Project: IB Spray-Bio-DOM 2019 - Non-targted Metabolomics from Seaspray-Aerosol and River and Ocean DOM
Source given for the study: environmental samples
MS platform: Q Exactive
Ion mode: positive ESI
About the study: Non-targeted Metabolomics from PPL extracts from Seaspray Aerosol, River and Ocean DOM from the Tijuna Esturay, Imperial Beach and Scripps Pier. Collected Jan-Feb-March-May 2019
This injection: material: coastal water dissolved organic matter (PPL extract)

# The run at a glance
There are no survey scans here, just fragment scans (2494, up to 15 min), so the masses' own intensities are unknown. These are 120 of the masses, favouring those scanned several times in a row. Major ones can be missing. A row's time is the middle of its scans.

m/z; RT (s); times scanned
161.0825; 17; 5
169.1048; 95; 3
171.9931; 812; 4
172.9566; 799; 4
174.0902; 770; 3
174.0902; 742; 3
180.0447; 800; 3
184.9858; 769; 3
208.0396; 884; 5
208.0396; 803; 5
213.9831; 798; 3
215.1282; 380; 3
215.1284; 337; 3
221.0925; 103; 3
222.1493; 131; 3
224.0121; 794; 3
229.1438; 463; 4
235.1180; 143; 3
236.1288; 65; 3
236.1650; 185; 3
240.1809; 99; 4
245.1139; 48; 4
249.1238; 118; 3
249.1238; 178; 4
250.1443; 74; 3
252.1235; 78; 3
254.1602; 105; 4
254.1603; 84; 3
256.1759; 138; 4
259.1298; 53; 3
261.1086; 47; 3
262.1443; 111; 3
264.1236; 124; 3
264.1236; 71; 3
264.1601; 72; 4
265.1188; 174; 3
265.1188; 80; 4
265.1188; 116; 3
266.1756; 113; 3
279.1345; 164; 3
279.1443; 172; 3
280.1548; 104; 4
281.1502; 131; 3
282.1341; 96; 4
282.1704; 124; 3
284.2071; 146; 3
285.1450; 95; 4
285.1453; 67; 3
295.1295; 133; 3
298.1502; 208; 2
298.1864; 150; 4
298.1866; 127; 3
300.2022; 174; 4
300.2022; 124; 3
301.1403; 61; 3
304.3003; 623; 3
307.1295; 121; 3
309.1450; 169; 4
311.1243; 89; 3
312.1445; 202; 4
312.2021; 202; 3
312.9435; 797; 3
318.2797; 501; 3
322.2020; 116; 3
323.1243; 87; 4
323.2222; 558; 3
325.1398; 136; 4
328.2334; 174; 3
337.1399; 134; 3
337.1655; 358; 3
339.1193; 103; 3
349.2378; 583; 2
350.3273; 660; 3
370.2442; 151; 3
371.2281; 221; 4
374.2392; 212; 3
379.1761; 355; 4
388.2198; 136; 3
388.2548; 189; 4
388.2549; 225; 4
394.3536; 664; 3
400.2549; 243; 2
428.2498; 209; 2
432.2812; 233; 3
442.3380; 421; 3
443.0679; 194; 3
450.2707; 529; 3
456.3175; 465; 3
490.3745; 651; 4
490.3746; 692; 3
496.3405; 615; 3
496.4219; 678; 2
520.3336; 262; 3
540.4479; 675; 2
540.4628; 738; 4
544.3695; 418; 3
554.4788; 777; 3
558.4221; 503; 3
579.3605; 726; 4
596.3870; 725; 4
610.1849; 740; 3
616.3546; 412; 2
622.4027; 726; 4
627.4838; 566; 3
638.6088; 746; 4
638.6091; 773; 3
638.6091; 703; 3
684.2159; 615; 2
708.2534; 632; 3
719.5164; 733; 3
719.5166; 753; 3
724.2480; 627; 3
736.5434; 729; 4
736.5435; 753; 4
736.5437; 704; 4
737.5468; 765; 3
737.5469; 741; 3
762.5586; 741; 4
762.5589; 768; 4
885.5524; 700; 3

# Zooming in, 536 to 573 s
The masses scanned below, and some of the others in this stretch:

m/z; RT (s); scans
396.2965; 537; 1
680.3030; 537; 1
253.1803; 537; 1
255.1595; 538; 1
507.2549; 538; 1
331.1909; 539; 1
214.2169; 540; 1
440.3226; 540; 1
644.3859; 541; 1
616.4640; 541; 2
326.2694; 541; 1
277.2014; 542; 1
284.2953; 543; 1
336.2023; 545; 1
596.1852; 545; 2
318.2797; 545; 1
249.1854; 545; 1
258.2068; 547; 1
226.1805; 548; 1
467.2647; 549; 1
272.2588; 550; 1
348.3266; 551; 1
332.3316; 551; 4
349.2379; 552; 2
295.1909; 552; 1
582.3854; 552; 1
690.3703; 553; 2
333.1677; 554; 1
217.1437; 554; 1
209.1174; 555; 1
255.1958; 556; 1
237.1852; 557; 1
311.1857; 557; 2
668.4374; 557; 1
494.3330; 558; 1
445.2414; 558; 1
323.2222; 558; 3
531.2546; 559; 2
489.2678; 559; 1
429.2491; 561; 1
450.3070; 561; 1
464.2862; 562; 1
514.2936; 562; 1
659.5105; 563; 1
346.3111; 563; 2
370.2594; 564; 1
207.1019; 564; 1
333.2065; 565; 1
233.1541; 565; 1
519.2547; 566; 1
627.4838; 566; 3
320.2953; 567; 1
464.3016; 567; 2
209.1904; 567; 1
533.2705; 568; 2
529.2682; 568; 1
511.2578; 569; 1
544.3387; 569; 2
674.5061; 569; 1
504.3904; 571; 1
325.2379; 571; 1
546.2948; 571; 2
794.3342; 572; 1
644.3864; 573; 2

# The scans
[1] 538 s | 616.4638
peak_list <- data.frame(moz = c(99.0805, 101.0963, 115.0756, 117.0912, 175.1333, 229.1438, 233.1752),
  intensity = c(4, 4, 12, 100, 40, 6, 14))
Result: PPG (10), CC(O)COC(C)COC(C)COC(C)COC(C)COC(C)COC(C)COC(C)COC(C)COC(C)CO or a close isomer (C30H62O11, [M+NH4]+). (p = 0.95). Likely class: Organooxygen compounds.
Structure candidates for C30H62O11 [M+NH4]+, most likely first: PPG (10), CC(O)COC(C)COC(C)COC(C)COC(C)COC(C)COC(C)COC(C)COC(C)COC(C)CO: 48%; CC(O)COC(C)COC(C)COC(C)COC(C)COCC(C)OCC(C)OCC(C)OCC(C)OCC(C)O: 10%; none of these: 42%

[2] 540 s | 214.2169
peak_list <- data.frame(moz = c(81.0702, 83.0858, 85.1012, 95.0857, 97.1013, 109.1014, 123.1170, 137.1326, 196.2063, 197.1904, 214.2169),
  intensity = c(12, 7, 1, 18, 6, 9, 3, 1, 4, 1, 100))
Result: The ion is C13H28NO+. (p = 1.00)

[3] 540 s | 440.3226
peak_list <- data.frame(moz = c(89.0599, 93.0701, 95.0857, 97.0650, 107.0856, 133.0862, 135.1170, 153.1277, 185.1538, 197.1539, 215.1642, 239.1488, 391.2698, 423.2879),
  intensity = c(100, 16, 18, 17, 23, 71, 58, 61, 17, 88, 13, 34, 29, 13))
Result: Ion C21H46NO8+, likely [M+NH4]+ of C21H42O8; structure open. (p = 0.99)

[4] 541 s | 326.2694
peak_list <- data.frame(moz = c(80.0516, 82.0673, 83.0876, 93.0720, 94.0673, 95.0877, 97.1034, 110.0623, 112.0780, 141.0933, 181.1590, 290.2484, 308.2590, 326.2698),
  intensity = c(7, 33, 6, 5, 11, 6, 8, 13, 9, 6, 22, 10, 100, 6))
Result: Losses from the precursor: H2O to 308.2590. Tentative composition C19H36NO3+. Another ion of the same compound would help confirm this. (p = 0.80)

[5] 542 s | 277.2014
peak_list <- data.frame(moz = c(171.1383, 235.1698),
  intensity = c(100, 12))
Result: Ion C14H29O5+, likely [M+H]+ of C14H28O5; structure open. (p = 0.92).
Structure candidates for C14H28O5 [M+H]+, most likely first: 2-[2-(2-hydroxyethoxy)ethoxy]ethyl octanoate, CCCCCCCC(=O)OCCOCCOCCO: 17%; none of these: 83%

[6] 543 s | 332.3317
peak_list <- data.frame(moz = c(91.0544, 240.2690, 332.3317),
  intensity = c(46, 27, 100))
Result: Tentatively Benzyl-dimethyl-tetradecylammonium, CCCCCCCCCCCCCC[N+](C)(C)Cc1ccccc1 or a related isomer (C23H42N, [M]+). (p = 0.64).
Structure candidates for C23H42N [M]+, most likely first: Benzyl-dimethyl-tetradecylammonium, CCCCCCCCCCCCCC[N+](C)(C)Cc1ccccc1: 32%; none of these: 68%

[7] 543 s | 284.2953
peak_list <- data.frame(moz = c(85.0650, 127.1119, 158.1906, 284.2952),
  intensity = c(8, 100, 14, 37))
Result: The ion is C18H38NO+. (p = 0.99)

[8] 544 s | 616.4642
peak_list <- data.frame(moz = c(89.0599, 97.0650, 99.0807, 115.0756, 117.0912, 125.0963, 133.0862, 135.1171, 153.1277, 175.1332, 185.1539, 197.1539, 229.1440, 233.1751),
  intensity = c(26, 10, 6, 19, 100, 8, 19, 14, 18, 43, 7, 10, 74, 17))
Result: [M+NH4]+ of C30H62O11; probably PPG (10), CC(O)COC(C)COC(C)COC(C)COC(C)COC(C)COC(C)COC(C)COC(C)COC(C)CO or a near isomer. (p = 0.85).
Structure candidates for C30H62O11 [M+NH4]+, most likely first: PPG (10), CC(O)COC(C)COC(C)COC(C)COC(C)COC(C)COC(C)COC(C)COC(C)COC(C)CO: 45%; CC(O)COC(C)COC(C)COC(C)COC(C)COCC(C)OCC(C)OCC(C)OCC(C)OCC(C)O: 5%; none of these: 50%

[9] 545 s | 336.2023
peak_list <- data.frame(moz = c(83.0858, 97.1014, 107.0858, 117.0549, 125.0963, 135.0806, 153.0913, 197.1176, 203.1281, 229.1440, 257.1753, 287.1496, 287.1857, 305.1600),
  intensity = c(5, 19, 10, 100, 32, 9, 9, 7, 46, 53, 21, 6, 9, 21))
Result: Ion C15H30NO7+, likely [M+NH4]+ of C15H26O7; structure open. (p = 0.97)

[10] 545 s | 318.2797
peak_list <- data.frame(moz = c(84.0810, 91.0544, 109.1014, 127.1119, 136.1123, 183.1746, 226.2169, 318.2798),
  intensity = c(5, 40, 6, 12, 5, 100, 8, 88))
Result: The ion is C21H36NO+. (p = 1.00)

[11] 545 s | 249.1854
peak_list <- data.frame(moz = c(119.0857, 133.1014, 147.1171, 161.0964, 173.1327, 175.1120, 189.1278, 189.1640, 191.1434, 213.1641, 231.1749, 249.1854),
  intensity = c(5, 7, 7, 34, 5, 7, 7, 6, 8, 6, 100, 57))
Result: Ion C16H25O2+, likely [M+H]+ of C16H24O2; structure open. (p = 0.96).
Structure candidates for C16H24O2 [M+H]+, most likely first: CC1=C2CC3CC(CO)C(C)C2(CC1=O)C3(C)C: 13%; CCCC1CCC2=C(CCC3(C)C2=CCC3O)O1: 8%; CC1(C)CCCC2(C)C1=CC(=O)C1(C)OCCC21: 4%; none of these: 75%

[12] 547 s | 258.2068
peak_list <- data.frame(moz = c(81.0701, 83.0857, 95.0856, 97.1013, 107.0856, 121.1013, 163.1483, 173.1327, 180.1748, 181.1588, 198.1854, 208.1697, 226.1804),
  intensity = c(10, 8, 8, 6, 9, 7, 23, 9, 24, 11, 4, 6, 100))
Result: The ion is C14H28NO3+. (p = 1.00)

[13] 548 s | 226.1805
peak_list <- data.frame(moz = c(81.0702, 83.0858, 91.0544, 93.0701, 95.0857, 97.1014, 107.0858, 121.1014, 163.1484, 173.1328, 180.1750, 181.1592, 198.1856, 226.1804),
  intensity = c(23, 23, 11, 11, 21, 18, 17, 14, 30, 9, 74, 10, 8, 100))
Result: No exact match. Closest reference: Brassylic acid, O=C(O)CCCCCCCCCCCC(=O)O ([M+H-H2O]+ 227.1642), shifted by -0.9840 (+HN -O). Ion formula C13H24NO2+. Most simply O replaced by NH (such as acid to amide), position undetermined. The link is tentative.

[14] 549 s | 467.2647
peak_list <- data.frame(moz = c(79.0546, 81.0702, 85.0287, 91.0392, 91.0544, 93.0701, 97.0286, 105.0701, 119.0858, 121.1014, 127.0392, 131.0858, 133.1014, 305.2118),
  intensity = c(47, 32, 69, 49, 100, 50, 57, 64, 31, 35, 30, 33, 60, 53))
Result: The ion is C25H39O8+. (p = 0.96)

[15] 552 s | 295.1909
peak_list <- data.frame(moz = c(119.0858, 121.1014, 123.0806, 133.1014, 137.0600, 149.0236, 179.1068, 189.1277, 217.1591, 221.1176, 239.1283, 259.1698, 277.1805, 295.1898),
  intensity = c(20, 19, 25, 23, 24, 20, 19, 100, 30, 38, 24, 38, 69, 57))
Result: Ion C17H27O4+, likely [M+H]+ of C17H26O4; structure open. (p = 0.92)

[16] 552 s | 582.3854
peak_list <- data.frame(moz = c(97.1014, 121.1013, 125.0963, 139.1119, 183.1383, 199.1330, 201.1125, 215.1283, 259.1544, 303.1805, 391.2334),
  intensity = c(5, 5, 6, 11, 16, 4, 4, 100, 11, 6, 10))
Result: Ion C28H56NO11+, likely [M+NH4]+ of C28H52O11; structure open. (p = 0.99)

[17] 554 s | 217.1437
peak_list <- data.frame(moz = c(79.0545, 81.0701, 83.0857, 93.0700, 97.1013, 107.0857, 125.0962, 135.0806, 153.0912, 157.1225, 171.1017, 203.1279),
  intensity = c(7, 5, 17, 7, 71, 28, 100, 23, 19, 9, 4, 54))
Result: Ion C11H21O4+, likely [M+H]+ of C11H20O4; structure open. (p = 1.00).
Structure candidates for C11H20O4 [M+H]+, most likely first: Dimethyl azelate, COC(=O)CCCCCCCC(=O)OC: 58%; 10-Methoxy-10-oxodecanoic acid, COC(=O)CCCCCCCCC(=O)O: 4%; none of these: 38%

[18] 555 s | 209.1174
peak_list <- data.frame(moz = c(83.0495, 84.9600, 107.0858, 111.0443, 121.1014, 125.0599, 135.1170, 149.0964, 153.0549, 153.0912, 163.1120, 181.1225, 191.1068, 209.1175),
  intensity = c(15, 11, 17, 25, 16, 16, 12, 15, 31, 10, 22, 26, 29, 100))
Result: The ion is C12H17O3+. (p = 1.00)

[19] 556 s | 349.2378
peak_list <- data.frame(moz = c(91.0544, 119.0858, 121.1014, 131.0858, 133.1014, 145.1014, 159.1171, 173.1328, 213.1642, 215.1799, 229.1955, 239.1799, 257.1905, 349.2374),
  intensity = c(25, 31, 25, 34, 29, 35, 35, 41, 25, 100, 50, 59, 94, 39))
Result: The ion is C21H33O4+. (p = 1.00)

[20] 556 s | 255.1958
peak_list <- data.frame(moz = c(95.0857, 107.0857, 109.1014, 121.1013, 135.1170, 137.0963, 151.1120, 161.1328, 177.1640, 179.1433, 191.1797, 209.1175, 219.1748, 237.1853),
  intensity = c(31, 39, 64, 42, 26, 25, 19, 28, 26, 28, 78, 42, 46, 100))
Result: The ion is C15H27O3+. (p = 1.00)

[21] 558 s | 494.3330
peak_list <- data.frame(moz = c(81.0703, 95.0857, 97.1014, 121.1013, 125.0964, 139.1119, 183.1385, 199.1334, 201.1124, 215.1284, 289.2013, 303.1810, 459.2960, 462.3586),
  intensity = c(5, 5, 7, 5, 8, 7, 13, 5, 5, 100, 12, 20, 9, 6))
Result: Ion C24H48NO9+, likely [M+NH4]+ of C24H44O9; structure open. (p = 0.98)

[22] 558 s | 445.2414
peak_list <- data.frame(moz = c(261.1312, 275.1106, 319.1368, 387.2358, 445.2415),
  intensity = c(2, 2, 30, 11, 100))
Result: Ion C20H38NaO9+, likely [M+Na]+ of C20H38O9; structure open. (p = 0.99).
Structure candidates for C20H38O9 [M+Na]+, most likely first: CCCCCCCC(=O)OCCOCCOCCOCCOCCOCC(=O)O: 45%; CCCCC(CC)C(=O)OCCOCCOCCOCCOCCOCC(=O)O: 26%; none of these: 29%

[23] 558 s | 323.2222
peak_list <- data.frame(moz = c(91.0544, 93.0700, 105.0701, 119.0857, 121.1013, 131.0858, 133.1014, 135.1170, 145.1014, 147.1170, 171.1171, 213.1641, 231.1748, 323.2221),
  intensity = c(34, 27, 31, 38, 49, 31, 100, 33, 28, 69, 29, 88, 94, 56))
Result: The ion is C19H31O4+. (p = 1.00)

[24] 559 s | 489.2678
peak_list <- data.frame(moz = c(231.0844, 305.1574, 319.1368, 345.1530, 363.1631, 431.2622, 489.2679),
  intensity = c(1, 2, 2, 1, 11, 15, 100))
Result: Ion C22H42NaO10+, likely [M+Na]+ of C22H42O10; structure open. (p = 0.99).
Structure candidates for C22H42O10 [M+Na]+, most likely first: CCCCCCCC(=O)OCCOCCOCCOCCOCCOCCOCC(=O)O: 43%; CCCCC(CC)C(=O)OCCOCCOCCOCCOCCOCCOCC(=O)O: 28%; none of these: 29%

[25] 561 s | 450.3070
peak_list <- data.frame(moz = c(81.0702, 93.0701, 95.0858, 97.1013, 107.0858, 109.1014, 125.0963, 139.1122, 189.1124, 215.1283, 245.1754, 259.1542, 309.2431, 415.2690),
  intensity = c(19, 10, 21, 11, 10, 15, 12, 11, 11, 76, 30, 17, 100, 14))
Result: Ion C22H44NO8+, likely [M+NH4]+ of C22H40O8; structure open. (p = 0.95)

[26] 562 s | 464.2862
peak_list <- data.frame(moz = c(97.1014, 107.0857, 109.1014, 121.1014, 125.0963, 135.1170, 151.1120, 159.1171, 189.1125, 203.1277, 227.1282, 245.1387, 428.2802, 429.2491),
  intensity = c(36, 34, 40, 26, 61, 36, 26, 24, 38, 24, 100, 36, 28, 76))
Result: The ion is C22H42NO9+. (p = 1.00)

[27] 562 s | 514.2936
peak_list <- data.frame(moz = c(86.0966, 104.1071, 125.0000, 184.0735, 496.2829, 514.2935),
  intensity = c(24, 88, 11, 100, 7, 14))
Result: Lipid: LPC 18:5 (C26H44NO7P, [M+H]+).

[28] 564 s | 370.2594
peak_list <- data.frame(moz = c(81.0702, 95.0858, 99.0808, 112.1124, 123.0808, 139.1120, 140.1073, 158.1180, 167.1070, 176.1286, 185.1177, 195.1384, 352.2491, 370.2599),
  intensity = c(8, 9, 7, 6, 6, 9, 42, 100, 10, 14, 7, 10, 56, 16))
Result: The ion is C20H36NO5+. (p = 1.00)

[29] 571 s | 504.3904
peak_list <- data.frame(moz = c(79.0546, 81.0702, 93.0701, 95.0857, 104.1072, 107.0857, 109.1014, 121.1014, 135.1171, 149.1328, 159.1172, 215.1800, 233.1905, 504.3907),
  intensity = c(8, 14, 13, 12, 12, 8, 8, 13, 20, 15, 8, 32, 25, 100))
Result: Low-mass fragments fit 149.1328 C11H17+, 135.1171 C10H15+, 121.1014 C9H13+, 93.0701 C7H9+, 81.0702 C6H9+. Tentative formulas, best first: C27H54NO7+, score 0.86.

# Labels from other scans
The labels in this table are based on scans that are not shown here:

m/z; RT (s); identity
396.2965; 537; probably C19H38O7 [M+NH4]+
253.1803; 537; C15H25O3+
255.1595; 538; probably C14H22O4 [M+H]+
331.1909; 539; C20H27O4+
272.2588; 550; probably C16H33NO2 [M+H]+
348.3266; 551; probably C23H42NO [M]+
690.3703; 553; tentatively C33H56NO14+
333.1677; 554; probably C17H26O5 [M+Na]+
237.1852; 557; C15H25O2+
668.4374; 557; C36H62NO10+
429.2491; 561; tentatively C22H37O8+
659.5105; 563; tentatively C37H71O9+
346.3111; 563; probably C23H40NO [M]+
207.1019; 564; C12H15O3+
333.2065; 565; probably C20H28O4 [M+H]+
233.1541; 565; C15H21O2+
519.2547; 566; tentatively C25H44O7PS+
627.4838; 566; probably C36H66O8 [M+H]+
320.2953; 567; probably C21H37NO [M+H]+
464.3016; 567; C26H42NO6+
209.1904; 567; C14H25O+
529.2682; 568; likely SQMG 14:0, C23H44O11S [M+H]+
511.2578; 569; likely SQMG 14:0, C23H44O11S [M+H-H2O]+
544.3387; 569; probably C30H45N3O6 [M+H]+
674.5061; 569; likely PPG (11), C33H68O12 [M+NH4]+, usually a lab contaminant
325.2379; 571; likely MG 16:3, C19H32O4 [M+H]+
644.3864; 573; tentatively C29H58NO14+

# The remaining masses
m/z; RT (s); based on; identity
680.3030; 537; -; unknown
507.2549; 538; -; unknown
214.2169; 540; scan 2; C13H28NO+
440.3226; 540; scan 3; probably C21H42O8 [M+NH4]+
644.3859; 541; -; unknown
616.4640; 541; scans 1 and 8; PPG (10) or an isomer, C30H62O11 [M+NH4]+, usually a lab contaminant
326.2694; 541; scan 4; tentatively C19H36NO3+
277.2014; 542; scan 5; probably C14H28O5 [M+H]+
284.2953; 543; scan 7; C18H38NO+
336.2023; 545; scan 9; probably C15H26O7 [M+NH4]+
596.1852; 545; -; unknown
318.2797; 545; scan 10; C21H36NO+
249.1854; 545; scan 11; probably C16H24O2 [M+H]+
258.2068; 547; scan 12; C14H28NO3+
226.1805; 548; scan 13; C13H24NO2+
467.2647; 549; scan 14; C25H39O8+
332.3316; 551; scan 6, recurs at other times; tentatively Benzyl-dimethyl-tetradecylammonium or an isomer, C23H42N [M]+, usually a lab contaminant (perhaps background, or a peak's tail)
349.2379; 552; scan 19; C21H33O4+
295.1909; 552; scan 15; probably C17H26O4 [M+H]+
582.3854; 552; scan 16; probably C28H52O11 [M+NH4]+
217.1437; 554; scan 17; probably C11H20O4 [M+H]+
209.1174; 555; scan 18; C12H17O3+
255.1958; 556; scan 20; C15H27O3+
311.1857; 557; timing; probably [M+H]+ of the molecule that gives 333.1677 (C17H26O5)
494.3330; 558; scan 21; probably C24H44O9 [M+NH4]+
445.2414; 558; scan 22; probably C20H38O9 [M+Na]+
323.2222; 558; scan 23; C19H31O4+
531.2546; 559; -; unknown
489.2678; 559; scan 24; probably C22H42O10 [M+Na]+
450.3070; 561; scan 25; probably C22H40O8 [M+NH4]+
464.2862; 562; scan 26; C22H42NO9+
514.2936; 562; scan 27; LPC 18:5, C26H44NO7P [M+H]+
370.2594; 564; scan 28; C20H36NO5+
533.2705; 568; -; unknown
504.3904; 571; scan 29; unknown
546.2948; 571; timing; probably [M+NH4]+ of the molecule that gives 529.2682 (likely SQMG 14:0)
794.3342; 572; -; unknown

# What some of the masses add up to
- At 554 s, 2 masses probably come from one molecule, C17H26O5: 333.1677 [M+Na]+ and 311.1857 [M+H]+.
- At 568 s, 2 masses probably come from one molecule, likely SQMG 14:0 (C23H44O11S): 529.2682 [M+H]+ and 546.2948 [M+NH4]+.